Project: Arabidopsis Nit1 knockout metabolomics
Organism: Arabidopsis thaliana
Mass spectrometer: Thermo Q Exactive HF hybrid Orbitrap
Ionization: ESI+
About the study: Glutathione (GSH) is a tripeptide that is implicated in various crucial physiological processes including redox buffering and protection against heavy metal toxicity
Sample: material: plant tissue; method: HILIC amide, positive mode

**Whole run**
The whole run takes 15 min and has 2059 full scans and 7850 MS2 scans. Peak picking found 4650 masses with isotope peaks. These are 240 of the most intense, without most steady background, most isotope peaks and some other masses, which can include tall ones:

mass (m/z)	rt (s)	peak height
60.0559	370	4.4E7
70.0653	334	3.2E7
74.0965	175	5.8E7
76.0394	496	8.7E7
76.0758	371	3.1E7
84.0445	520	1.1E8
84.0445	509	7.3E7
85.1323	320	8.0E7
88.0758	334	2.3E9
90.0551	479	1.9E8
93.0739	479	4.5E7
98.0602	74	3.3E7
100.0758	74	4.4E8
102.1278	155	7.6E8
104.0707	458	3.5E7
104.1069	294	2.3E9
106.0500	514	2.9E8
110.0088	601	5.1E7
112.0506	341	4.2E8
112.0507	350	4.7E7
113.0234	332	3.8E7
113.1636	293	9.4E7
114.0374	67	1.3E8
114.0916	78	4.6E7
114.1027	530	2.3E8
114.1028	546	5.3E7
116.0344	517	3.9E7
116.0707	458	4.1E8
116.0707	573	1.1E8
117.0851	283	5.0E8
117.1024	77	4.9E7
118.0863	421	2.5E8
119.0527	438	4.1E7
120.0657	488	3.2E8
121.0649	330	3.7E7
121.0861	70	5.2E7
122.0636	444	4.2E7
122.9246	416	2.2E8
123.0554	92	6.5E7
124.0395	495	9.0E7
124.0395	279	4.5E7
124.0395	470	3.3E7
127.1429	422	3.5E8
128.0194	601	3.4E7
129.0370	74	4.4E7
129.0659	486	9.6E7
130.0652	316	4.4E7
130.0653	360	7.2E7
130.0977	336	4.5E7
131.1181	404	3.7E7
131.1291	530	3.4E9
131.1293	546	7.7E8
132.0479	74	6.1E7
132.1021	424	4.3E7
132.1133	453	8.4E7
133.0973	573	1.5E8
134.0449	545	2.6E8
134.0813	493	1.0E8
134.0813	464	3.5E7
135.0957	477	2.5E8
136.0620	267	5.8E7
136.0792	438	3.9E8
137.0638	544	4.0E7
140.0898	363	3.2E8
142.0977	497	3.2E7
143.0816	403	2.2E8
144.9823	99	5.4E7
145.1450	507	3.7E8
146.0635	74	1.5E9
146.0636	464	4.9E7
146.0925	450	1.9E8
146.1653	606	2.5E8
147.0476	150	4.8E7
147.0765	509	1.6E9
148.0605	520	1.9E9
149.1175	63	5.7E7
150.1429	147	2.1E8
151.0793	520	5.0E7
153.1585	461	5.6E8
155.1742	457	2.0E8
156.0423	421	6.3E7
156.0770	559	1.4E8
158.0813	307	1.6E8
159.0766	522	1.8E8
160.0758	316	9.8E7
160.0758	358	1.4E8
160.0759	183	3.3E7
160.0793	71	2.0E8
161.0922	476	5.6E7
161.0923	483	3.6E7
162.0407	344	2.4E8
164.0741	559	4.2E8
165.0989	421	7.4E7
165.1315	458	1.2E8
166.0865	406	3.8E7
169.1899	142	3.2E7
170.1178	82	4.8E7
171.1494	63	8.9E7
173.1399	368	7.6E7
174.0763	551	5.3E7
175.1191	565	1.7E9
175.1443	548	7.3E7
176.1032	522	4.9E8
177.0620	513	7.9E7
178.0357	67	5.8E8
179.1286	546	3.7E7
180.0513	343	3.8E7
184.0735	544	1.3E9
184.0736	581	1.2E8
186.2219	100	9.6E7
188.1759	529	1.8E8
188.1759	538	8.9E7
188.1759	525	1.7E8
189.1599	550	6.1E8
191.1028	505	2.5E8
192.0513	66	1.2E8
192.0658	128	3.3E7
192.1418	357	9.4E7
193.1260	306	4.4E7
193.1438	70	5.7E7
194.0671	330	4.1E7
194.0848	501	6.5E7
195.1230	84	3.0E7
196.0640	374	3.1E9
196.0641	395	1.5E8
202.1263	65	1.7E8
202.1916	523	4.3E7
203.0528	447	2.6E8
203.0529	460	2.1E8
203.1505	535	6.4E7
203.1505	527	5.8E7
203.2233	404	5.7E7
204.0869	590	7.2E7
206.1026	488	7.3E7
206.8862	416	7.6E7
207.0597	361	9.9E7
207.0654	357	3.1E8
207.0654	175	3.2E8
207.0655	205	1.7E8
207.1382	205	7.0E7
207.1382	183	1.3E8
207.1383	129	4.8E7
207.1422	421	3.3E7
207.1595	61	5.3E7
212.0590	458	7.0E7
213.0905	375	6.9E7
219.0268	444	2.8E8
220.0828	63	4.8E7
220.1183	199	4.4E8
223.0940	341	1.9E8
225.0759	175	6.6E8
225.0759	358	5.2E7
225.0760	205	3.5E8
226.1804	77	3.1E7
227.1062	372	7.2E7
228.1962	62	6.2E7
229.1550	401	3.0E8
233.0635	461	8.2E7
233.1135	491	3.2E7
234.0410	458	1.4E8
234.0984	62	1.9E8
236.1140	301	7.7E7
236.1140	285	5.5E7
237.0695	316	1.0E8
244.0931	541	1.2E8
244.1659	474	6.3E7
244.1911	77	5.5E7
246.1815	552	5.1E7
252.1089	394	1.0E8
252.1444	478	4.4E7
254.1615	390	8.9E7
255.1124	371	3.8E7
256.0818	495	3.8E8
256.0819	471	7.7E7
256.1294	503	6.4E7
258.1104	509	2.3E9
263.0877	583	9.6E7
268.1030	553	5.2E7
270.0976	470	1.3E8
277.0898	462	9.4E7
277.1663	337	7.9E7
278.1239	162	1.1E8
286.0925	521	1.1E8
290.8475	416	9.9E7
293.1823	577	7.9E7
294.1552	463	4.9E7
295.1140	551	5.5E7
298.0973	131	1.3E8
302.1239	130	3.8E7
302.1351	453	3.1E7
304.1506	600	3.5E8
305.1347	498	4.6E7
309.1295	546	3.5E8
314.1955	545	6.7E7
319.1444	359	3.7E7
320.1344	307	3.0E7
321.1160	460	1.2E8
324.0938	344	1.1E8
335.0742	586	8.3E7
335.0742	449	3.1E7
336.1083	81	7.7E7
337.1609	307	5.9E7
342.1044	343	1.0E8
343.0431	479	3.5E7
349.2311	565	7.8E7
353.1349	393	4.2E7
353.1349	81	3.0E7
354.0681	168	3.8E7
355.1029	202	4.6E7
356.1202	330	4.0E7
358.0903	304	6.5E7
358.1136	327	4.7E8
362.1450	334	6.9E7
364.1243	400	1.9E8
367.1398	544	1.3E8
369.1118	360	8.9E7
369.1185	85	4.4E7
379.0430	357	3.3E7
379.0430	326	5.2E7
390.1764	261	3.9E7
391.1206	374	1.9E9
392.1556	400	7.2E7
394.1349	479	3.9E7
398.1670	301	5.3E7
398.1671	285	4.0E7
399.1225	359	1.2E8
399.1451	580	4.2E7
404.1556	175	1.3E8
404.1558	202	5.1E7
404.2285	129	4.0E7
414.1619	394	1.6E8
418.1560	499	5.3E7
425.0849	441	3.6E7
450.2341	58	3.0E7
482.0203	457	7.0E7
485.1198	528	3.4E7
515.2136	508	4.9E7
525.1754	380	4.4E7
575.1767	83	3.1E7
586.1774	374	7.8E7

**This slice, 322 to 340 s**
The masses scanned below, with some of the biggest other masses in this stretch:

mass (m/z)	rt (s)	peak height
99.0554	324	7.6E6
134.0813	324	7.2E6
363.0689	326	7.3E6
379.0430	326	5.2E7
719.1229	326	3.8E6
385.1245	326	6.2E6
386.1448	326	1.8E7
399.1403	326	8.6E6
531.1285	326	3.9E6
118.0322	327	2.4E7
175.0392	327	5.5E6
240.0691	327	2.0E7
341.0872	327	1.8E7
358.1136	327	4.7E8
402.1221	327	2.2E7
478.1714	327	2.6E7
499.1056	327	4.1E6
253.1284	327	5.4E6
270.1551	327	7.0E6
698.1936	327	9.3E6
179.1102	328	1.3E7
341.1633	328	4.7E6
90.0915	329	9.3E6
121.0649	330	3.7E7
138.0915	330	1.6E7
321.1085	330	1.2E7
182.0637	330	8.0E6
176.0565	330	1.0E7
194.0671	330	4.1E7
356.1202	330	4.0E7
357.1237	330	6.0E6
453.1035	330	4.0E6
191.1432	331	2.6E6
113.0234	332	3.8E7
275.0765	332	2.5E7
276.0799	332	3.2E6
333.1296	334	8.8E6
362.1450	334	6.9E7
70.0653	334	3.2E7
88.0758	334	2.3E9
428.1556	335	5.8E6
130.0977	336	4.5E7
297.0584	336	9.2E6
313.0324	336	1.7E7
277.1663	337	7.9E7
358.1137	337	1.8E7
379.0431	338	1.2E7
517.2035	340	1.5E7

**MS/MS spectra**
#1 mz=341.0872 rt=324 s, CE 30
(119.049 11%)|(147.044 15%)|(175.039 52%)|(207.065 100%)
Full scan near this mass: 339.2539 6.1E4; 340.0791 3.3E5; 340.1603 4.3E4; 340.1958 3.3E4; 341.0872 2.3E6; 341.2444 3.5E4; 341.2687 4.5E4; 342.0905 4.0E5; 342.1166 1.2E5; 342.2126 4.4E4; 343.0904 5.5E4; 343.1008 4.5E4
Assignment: Level 2: Sinapoyl malate | C15H16O9 | [M+H]+ | COc1cc(C=CC(=O)OC(CC(=O)O)C(=O)O)cc(OC)c1O. (Cinnamic acids and derivatives).
Fragment ions:
207.065: C11H11O4+ (*C(=O)C=Cc1cc(OC)c(O)c(OC)c1)
175.039: C10H7O3+ loss of C5H10O6
147.044: C9H7O2+ coumaroyl acylium
119.049: C8H7O+

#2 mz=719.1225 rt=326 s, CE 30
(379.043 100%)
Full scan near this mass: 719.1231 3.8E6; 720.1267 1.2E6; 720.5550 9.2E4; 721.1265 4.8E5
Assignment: Appears at about the same time as scan 1, and together they fit one molecule, C15H16O9, as [M+H]+ there and [2M+K]+ here. So this ion is probably C30H32KO18+.
Fragment ions:
379.043: C15H16KO9+

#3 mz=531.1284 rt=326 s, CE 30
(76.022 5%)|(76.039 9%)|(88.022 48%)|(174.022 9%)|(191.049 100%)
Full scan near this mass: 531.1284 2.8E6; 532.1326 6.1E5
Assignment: Formula candidates: C21H27N2O12S+ 0.29. By mass alone: 76.039 C2H6NO2+.

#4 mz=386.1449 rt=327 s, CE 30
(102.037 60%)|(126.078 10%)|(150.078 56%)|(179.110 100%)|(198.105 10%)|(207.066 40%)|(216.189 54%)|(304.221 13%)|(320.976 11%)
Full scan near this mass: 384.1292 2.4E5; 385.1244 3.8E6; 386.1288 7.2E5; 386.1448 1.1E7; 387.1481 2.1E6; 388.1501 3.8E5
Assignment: Ion formula C17H24NO9+; adduct and structure open. A better scan would help confirm this. Much of the strong signal is not assigned to this ion.

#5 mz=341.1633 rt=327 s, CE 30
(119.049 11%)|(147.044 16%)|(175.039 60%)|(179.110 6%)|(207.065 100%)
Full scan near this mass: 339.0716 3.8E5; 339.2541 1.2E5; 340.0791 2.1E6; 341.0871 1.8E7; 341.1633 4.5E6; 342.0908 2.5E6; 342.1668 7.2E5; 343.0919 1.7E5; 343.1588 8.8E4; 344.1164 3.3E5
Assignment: Formula candidates: C16H26N2O4P+ 0.16. The spectrum may be mixed.

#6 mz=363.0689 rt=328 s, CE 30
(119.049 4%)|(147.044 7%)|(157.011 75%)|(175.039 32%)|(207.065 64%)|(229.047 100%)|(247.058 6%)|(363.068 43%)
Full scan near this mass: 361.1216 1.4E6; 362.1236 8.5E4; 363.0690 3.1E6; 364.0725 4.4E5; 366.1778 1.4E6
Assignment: Appears at about the same time as scan 1, and the two masses fit one molecule, C15H16O9, as [M+H]+ there and [M+Na]+ here. [M+Na]+ of C15H16O9, probably Sinapoyl malate, COc1cc(C=CC(=O)OC(CC(=O)O)C(=O)O)cc(OC)c1O. (p = 0.83). Likely class: Cinnamic acids and derivatives.
Chance of each structure for C15H16O9 [M+Na]+:
Sinapoyl malate, COc1cc(C=CC(=O)OC(CC(=O)O)C(=O)O)cc(OC)c1O 0.83
none of these 0.17
Fragment ions:
363.068: C15H16NaO9+ (precursor)
247.058: C11H12NaO5+ loss of C4H4O4
229.047: C11H10NaO4+ loss of C4H6O5
207.065: C11H11O4+ (*C(=O)C=Cc1cc(OC)c(O)c(OC)c1)
175.039: C10H7O3+ loss of C5H9NaO6
157.011: C4H6NaO5+
147.044: C9H7O2+ coumaroyl acylium
119.049: C8H7O+

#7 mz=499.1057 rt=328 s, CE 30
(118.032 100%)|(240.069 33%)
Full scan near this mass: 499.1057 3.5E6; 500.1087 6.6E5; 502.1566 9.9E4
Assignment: Tentatively Glucomalcomiin, O=C(OCCCC(=NOS(=O)(=O)O)SC1OC(CO)C(O)C(O)C1O)c1ccccc1 (C17H23NO11S2, [M+NH4]+). (p = 0.64).
Chance of each structure for C17H23NO11S2 [M+NH4]+:
Glucomalcomiin, O=C(OCCCC(=NOS(=O)(=O)O)SC1OC(CO)C(O)C(O)C1O)c1ccccc1 0.64
O=C(OCCCC(SC1OC(CO)C(O)C(O)C1O)=[N+]([O-])S(=O)(=O)O)c1ccccc1 0.05
2-Benzoyloxy-1-methylethyl glucosinolate, CC(COC(=O)c1ccccc1)C(=NOS(=O)(=O)O)SC1OC(CO)C(O)C(O)C1O 0.04
O=C(OCCCC(=NOS(=O)(=O)O)SC1OC(O)C(O)C(O)C1CO)c1ccccc1 0.04
none of these 0.23
Fragment ions:
240.069: C11H14NO3S+
118.032: C4H8NOS+

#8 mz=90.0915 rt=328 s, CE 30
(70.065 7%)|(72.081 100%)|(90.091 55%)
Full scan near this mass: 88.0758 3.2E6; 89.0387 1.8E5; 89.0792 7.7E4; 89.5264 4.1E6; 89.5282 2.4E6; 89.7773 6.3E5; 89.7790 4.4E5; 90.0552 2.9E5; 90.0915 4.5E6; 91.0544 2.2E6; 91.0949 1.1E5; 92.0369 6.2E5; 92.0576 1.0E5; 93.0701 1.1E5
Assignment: [M+H]+ of C4H11NO, probably Dimethylethanolamine, CN(C)CCO. (p = 0.77). Likely class: Organonitrogen compounds.
Chance of each structure for C4H11NO [M+H]+:
Dimethylethanolamine, CN(C)CCO 0.77
none of these 0.23
Fragment ions:
90.091: C4H12NO+ (precursor)
72.081: C4H10N+ loss of H2O

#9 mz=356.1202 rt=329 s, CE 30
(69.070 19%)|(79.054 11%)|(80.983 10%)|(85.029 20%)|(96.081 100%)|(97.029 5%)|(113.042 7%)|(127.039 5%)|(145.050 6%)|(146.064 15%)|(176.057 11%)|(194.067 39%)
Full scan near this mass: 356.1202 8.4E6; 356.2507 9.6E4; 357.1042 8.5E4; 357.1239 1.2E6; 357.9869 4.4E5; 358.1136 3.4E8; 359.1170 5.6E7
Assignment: [M+H]+ of C13H25NO6S2, probably 5-Methylthiopentyldesulfoglucosinolate, CSCCCCCC(=NO)SC1OC(CO)C(O)C(O)C1O. (p = 0.70). Likely class: Organooxygen compounds.
Chance of each structure for C13H25NO6S2 [M+H]+:
5-Methylthiopentyldesulfoglucosinolate, CSCCCCCC(=NO)SC1OC(CO)C(O)C(O)C1O 0.70
C[S+]([O-])CCCCCC(=N)SC1OC(CO)C(O)C(O)C1O 0.04
none of these 0.26
Fragment ions:
194.067: C7H16NOS2+ (*SC(CCCCCSC)=NO)
176.057: C7H14NS2+ loss of C6H12O6
146.064: C6H12NOS+
145.050: C6H9O4+
127.039: C6H7O3+
113.042: C6H9S+
97.029: C5H5O2+
96.081: C6H10N+
85.029: C4H5O2+
79.054: C6H7+
69.070: C5H9+

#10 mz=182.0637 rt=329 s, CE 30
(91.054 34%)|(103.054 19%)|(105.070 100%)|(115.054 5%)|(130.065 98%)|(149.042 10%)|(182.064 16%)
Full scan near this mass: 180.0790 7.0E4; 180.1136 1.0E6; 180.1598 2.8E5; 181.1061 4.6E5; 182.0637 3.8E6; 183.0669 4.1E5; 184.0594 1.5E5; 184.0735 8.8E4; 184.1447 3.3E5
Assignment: [M+H]+ of C9H11NOS, probably N-hydroxy-3-phenylpropanethioamide, ONC(=S)CCc1ccccc1. (p = 0.72). Likely class: Benzene and substituted derivatives.
Chance of each structure for C9H11NOS [M+H]+:
N-hydroxy-3-phenylpropanethioamide, ONC(=S)CCc1ccccc1 0.72
none of these 0.28
Fragment ions:
182.064: C9H12NOS+ (precursor)
130.065: C9H8N+
115.054: C9H7+
105.070: C8H9+ (*CCc1ccccc1)
103.054: C8H7+ loss of CH5NOS
91.054: C7H7+ benzyl/tropylium

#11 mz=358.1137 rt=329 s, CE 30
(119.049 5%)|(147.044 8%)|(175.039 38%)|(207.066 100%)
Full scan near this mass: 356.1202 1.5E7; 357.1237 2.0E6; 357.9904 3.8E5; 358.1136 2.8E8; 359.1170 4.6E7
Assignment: Comes out with scan 1, and the two masses fit one molecule, C15H16O9, as [M+H]+ there and [M+NH4]+ here. Tentatively Sinapoyl malate, COc1cc(C=CC(=O)OC(CC(=O)O)C(=O)O)cc(OC)c1O (C15H16O9, [M+NH4]+). (p = 0.55). Likely class: Cinnamic acids and derivatives.
Chance of each structure for C15H16O9 [M+NH4]+:
Sinapoyl malate, COc1cc(C=CC(=O)OC(CC(=O)O)C(=O)O)cc(OC)c1O 0.55
none of these 0.45
Fragment ions:
207.066: C11H11O4+ loss of C4H9NO5
175.039: C10H7O3+ loss of C5H13NO6
147.044: C9H7O2+
119.049: C8H7O+

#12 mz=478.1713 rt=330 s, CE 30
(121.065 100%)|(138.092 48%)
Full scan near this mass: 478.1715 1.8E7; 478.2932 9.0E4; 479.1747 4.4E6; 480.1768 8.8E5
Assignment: Best ion formula, uncertain: C23H28NO10+. (p = 0.58).
Fragment ions:
138.092: C8H12NO+
121.065: C8H9O+

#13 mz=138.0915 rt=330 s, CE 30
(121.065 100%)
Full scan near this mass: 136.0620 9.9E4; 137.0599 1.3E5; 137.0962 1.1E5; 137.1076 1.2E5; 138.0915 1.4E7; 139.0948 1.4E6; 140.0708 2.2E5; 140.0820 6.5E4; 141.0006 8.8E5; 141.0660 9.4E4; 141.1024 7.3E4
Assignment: Ion formula C8H12NO+; adduct and structure open. A better scan would help confirm this. (p = 0.98).
Fragment ions:
121.065: C8H9O+ loss of NH3

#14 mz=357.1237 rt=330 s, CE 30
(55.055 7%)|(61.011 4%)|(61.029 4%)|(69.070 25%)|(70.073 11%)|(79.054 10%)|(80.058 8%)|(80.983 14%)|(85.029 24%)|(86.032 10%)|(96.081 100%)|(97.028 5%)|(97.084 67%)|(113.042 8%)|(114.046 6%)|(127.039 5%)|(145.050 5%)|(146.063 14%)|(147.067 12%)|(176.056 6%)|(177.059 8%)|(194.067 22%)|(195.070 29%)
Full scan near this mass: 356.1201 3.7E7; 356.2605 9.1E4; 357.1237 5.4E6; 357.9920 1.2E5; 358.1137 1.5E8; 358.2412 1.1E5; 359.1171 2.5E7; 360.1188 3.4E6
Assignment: Tentatively 5-Methylthiopentyldesulfoglucosinolate, CSCCCCCC(=NO)SC1OC(CO)C(O)C(O)C1O (C13H25NO6S2, [M+H]+). (p = 0.63) Likely class: Organooxygen compounds. The selected precursor is its M+1 isotope peak.

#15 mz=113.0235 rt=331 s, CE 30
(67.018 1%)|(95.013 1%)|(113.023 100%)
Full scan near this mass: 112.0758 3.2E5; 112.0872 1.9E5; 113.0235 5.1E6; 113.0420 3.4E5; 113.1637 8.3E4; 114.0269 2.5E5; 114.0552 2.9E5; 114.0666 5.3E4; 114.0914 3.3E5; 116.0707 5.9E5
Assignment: Likely formula C5H4O3 ([M+H]+, ion C5H5O3+). (p = 0.96).
Chance of each structure for C5H4O3 [M+H]+:
3-Hydroxy-4H-pyran-4-one, O=c1ccocc1O 0.09
3-hydroxy-2H-pyran-2-one, O=c1occcc1O 0.04
5-hydroxypyran-2-one, O=c1ccc(O)co1 0.04
none of these 0.83
Fragment ions:
113.023: C5H5O3+ (precursor)
95.013: C5H3O2+ loss of H2O
67.018: C4H3O+ loss of CH2O2

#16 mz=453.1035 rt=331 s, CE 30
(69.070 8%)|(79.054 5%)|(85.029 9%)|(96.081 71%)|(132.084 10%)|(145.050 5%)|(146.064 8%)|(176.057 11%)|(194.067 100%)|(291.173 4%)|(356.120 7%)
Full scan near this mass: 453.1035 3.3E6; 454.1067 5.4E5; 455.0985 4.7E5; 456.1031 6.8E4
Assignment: Tentatively 5-Methylthio-n-pentyl glucosinolate, CSCCCCCC(=NOS(=O)(=O)O)SC1OC(CO)C(O)C(O)C1O (C13H25NO9S3, [M+NH4]+). (p = 0.66). Likely class: Organooxygen compounds.
Chance of each structure for C13H25NO9S3 [M+NH4]+:
5-Methylthio-n-pentyl glucosinolate, CSCCCCCC(=NOS(=O)(=O)O)SC1OC(CO)C(O)C(O)C1O 0.66
none of these 0.34
Fragment ions:
356.120: C13H26NO6S2+ loss of H3NO3S
176.057: C7H14NS2+
146.064: C6H12NOS+
145.050: C6H9O4+
132.084: C6H14NS+
96.081: C6H10N+
85.029: C4H5O2+
79.054: C6H7+
69.070: C5H9+

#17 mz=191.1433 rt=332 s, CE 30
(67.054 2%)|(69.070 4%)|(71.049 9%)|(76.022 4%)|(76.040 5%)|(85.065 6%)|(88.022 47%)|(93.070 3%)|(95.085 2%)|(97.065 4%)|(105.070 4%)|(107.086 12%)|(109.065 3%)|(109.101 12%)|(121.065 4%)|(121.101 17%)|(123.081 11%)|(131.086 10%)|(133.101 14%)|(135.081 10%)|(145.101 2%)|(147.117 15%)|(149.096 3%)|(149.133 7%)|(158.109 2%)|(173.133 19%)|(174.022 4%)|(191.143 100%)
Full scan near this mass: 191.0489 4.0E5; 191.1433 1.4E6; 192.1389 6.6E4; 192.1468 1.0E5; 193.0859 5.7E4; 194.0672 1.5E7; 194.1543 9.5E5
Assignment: Ion formula C13H19O+; adduct and structure open. (p = 1.00).
Fragment ions:
191.143: C13H19O+ (precursor)
173.133: C13H17+ loss of H2O
149.133: C11H17+ loss of C2H2O
149.096: C10H13O+ loss of C3H6
147.117: C11H15+ loss of C2H4O
145.101: C11H13+ loss of C2H6O
135.081: C9H11O+ loss of C4H8
133.101: C10H13+ loss of C3H6O
131.086: C10H11+ loss of C3H8O
123.081: C8H11O+ loss of C5H8
121.101: C9H13+ loss of C4H6O
121.065: C8H9O+ loss of C5H10
109.101: C8H13+ loss of C5H6O
109.065: C7H9O+ loss of C6H10
107.086: C8H11+ loss of C5H8O
105.070: C8H9+ loss of C5H10O
97.065: C6H9O+ loss of C7H10
95.085: C7H11+ loss of C6H8O
93.070: C7H9+ loss of C6H10O
85.065: C5H9O+ loss of C8H10
71.049: C4H7O+ loss of C9H12
69.070: C5H9+ loss of C8H10O
67.054: C5H7+ loss of C8H12O

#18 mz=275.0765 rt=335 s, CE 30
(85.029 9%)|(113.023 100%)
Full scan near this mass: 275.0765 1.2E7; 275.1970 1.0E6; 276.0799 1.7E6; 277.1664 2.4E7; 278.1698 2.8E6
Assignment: [M+H]+ of C11H14O8; a weak lead is Erigeroside, O=c1ccocc1OC1OC(CO)C(O)C(O)C1O or something close to it. (p = 0.54). Likely class: Organooxygen compounds.
Fragment ions:
113.023: C5H5O3+ loss of C6H10O5
85.029: C4H5O2+ loss of C7H10O6

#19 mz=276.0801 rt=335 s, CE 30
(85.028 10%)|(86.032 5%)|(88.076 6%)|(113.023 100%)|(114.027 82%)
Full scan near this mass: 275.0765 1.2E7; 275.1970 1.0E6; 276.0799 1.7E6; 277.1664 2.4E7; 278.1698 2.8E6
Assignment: Likely formula C11H14O8 ([M+H]+, ion C11H15O8+). (p = 0.91) Likely class: Organooxygen compounds. The selected precursor is its M+1 isotope peak.

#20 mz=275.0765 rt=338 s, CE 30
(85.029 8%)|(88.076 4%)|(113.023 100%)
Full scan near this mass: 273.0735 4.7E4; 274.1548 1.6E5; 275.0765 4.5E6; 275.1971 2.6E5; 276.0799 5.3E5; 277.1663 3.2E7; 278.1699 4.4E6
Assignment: [M+H]+ of C11H14O8; a weak lead is Erigeroside, O=c1ccocc1OC1OC(CO)C(O)C(O)C1O or something close to it. (p = 0.54). Likely class: Organooxygen compounds.
Fragment ions:
113.023: C5H5O3+ loss of C6H10O5
85.029: C4H5O2+ loss of C7H10O6

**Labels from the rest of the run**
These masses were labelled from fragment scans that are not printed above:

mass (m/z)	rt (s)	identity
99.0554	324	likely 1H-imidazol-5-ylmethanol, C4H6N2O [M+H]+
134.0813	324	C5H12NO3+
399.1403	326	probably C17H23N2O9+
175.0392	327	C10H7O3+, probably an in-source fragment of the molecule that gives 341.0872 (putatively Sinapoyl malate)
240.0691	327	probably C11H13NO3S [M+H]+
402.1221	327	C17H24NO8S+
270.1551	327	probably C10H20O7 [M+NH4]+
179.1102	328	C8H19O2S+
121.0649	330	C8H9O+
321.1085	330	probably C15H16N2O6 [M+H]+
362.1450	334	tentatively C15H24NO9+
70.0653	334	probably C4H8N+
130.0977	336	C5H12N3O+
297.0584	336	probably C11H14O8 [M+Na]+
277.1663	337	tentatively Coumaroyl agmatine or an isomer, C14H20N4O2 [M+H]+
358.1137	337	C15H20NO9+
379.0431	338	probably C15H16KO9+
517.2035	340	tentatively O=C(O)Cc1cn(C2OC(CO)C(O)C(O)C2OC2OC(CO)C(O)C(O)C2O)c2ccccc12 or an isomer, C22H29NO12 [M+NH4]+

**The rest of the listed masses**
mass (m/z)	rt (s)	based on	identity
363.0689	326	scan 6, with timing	probably [M+Na]+ of the molecule that gives 341.0872 (putatively Sinapoyl malate)
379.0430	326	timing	probably [M+K]+ of the molecule that gives 341.0872 (putatively Sinapoyl malate)
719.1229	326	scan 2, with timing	probably [2M+K]+ of the molecule that gives 341.0872 (putatively Sinapoyl malate)
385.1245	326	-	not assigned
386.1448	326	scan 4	probably C17H24NO9+ (the spectrum may be mixed)
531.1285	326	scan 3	not assigned
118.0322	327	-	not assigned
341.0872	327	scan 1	putatively Sinapoyl malate, C15H16O9 [M+H]+
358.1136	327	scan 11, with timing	probably [M+NH4]+ of the molecule that gives 341.0872 (putatively Sinapoyl malate)
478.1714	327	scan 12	tentatively C23H28NO10+
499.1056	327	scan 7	tentatively Glucomalcomiin, C17H23NO11S2 [M+NH4]+
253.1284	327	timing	probably [M+H]+ of the molecule that gives 270.1551 (C10H20O7)
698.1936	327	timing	probably [2M+NH4]+ of the molecule that gives 341.0872 (putatively Sinapoyl malate)
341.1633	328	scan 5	not assigned
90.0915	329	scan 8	likely Dimethylethanolamine, C4H11NO [M+H]+
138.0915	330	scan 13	probably C8H12NO+
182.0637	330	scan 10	likely N-hydroxy-3-phenylpropanethioamide, C9H11NOS [M+H]+
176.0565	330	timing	probably an in-source fragment of the molecule that gives 356.1202 (likely 5-Methylthiopentyldesulfoglucosinolate)
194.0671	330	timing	probably an in-source fragment of the molecule that gives 356.1202 (likely 5-Methylthiopentyldesulfoglucosinolate)
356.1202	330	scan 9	likely 5-Methylthiopentyldesulfoglucosinolate, C13H25NO6S2 [M+H]+
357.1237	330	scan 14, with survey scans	probably an isotope peak of 356.1202
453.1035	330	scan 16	tentatively 5-Methylthio-n-pentyl glucosinolate, C13H25NO9S3 [M+NH4]+
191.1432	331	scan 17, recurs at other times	C13H19O+ (perhaps background, or a peak's tail)
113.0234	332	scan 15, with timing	C5H5O3+, probably an in-source fragment of the molecule that gives 275.0765 (tentatively Erigeroside or an isomer)
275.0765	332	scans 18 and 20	tentatively Erigeroside or an isomer, C11H14O8 [M+H]+
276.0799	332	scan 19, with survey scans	probably an isotope peak of 275.0765
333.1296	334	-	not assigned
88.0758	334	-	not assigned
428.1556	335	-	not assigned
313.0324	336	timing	probably [M+K]+ of the molecule that gives 297.0584 (C11H14O8)

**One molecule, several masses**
- At 327 s, 7 masses probably come from one molecule, putatively Sinapoyl malate (C15H16O9): 341.0872 [M+H]+, 363.0689 [M+Na]+, 358.1136 [M+NH4]+, 379.0430 [M+K]+, 698.1936 [2M+NH4]+, 719.1229 [2M+K]+ and 175.0392 fragment.
- At 327 s, 2 masses probably come from one molecule, C10H20O7: 270.1551 [M+NH4]+ and 253.1284 [M+H]+.
- At 330 s, 3 masses probably come from one molecule, likely 5-Methylthiopentyldesulfoglucosinolate (C13H25NO6S2): 356.1202 [M+H]+, 176.0565 fragment and 194.0671 fragment.
- At 332 s, 2 masses probably come from one molecule, tentatively Erigeroside or an isomer (C11H14O8): 275.0765 [M+H]+ and 113.0234 fragment.
- At 336 s, 2 masses probably come from one molecule, C11H14O8: 297.0584 [M+Na]+ and 313.0324 [M+K]+.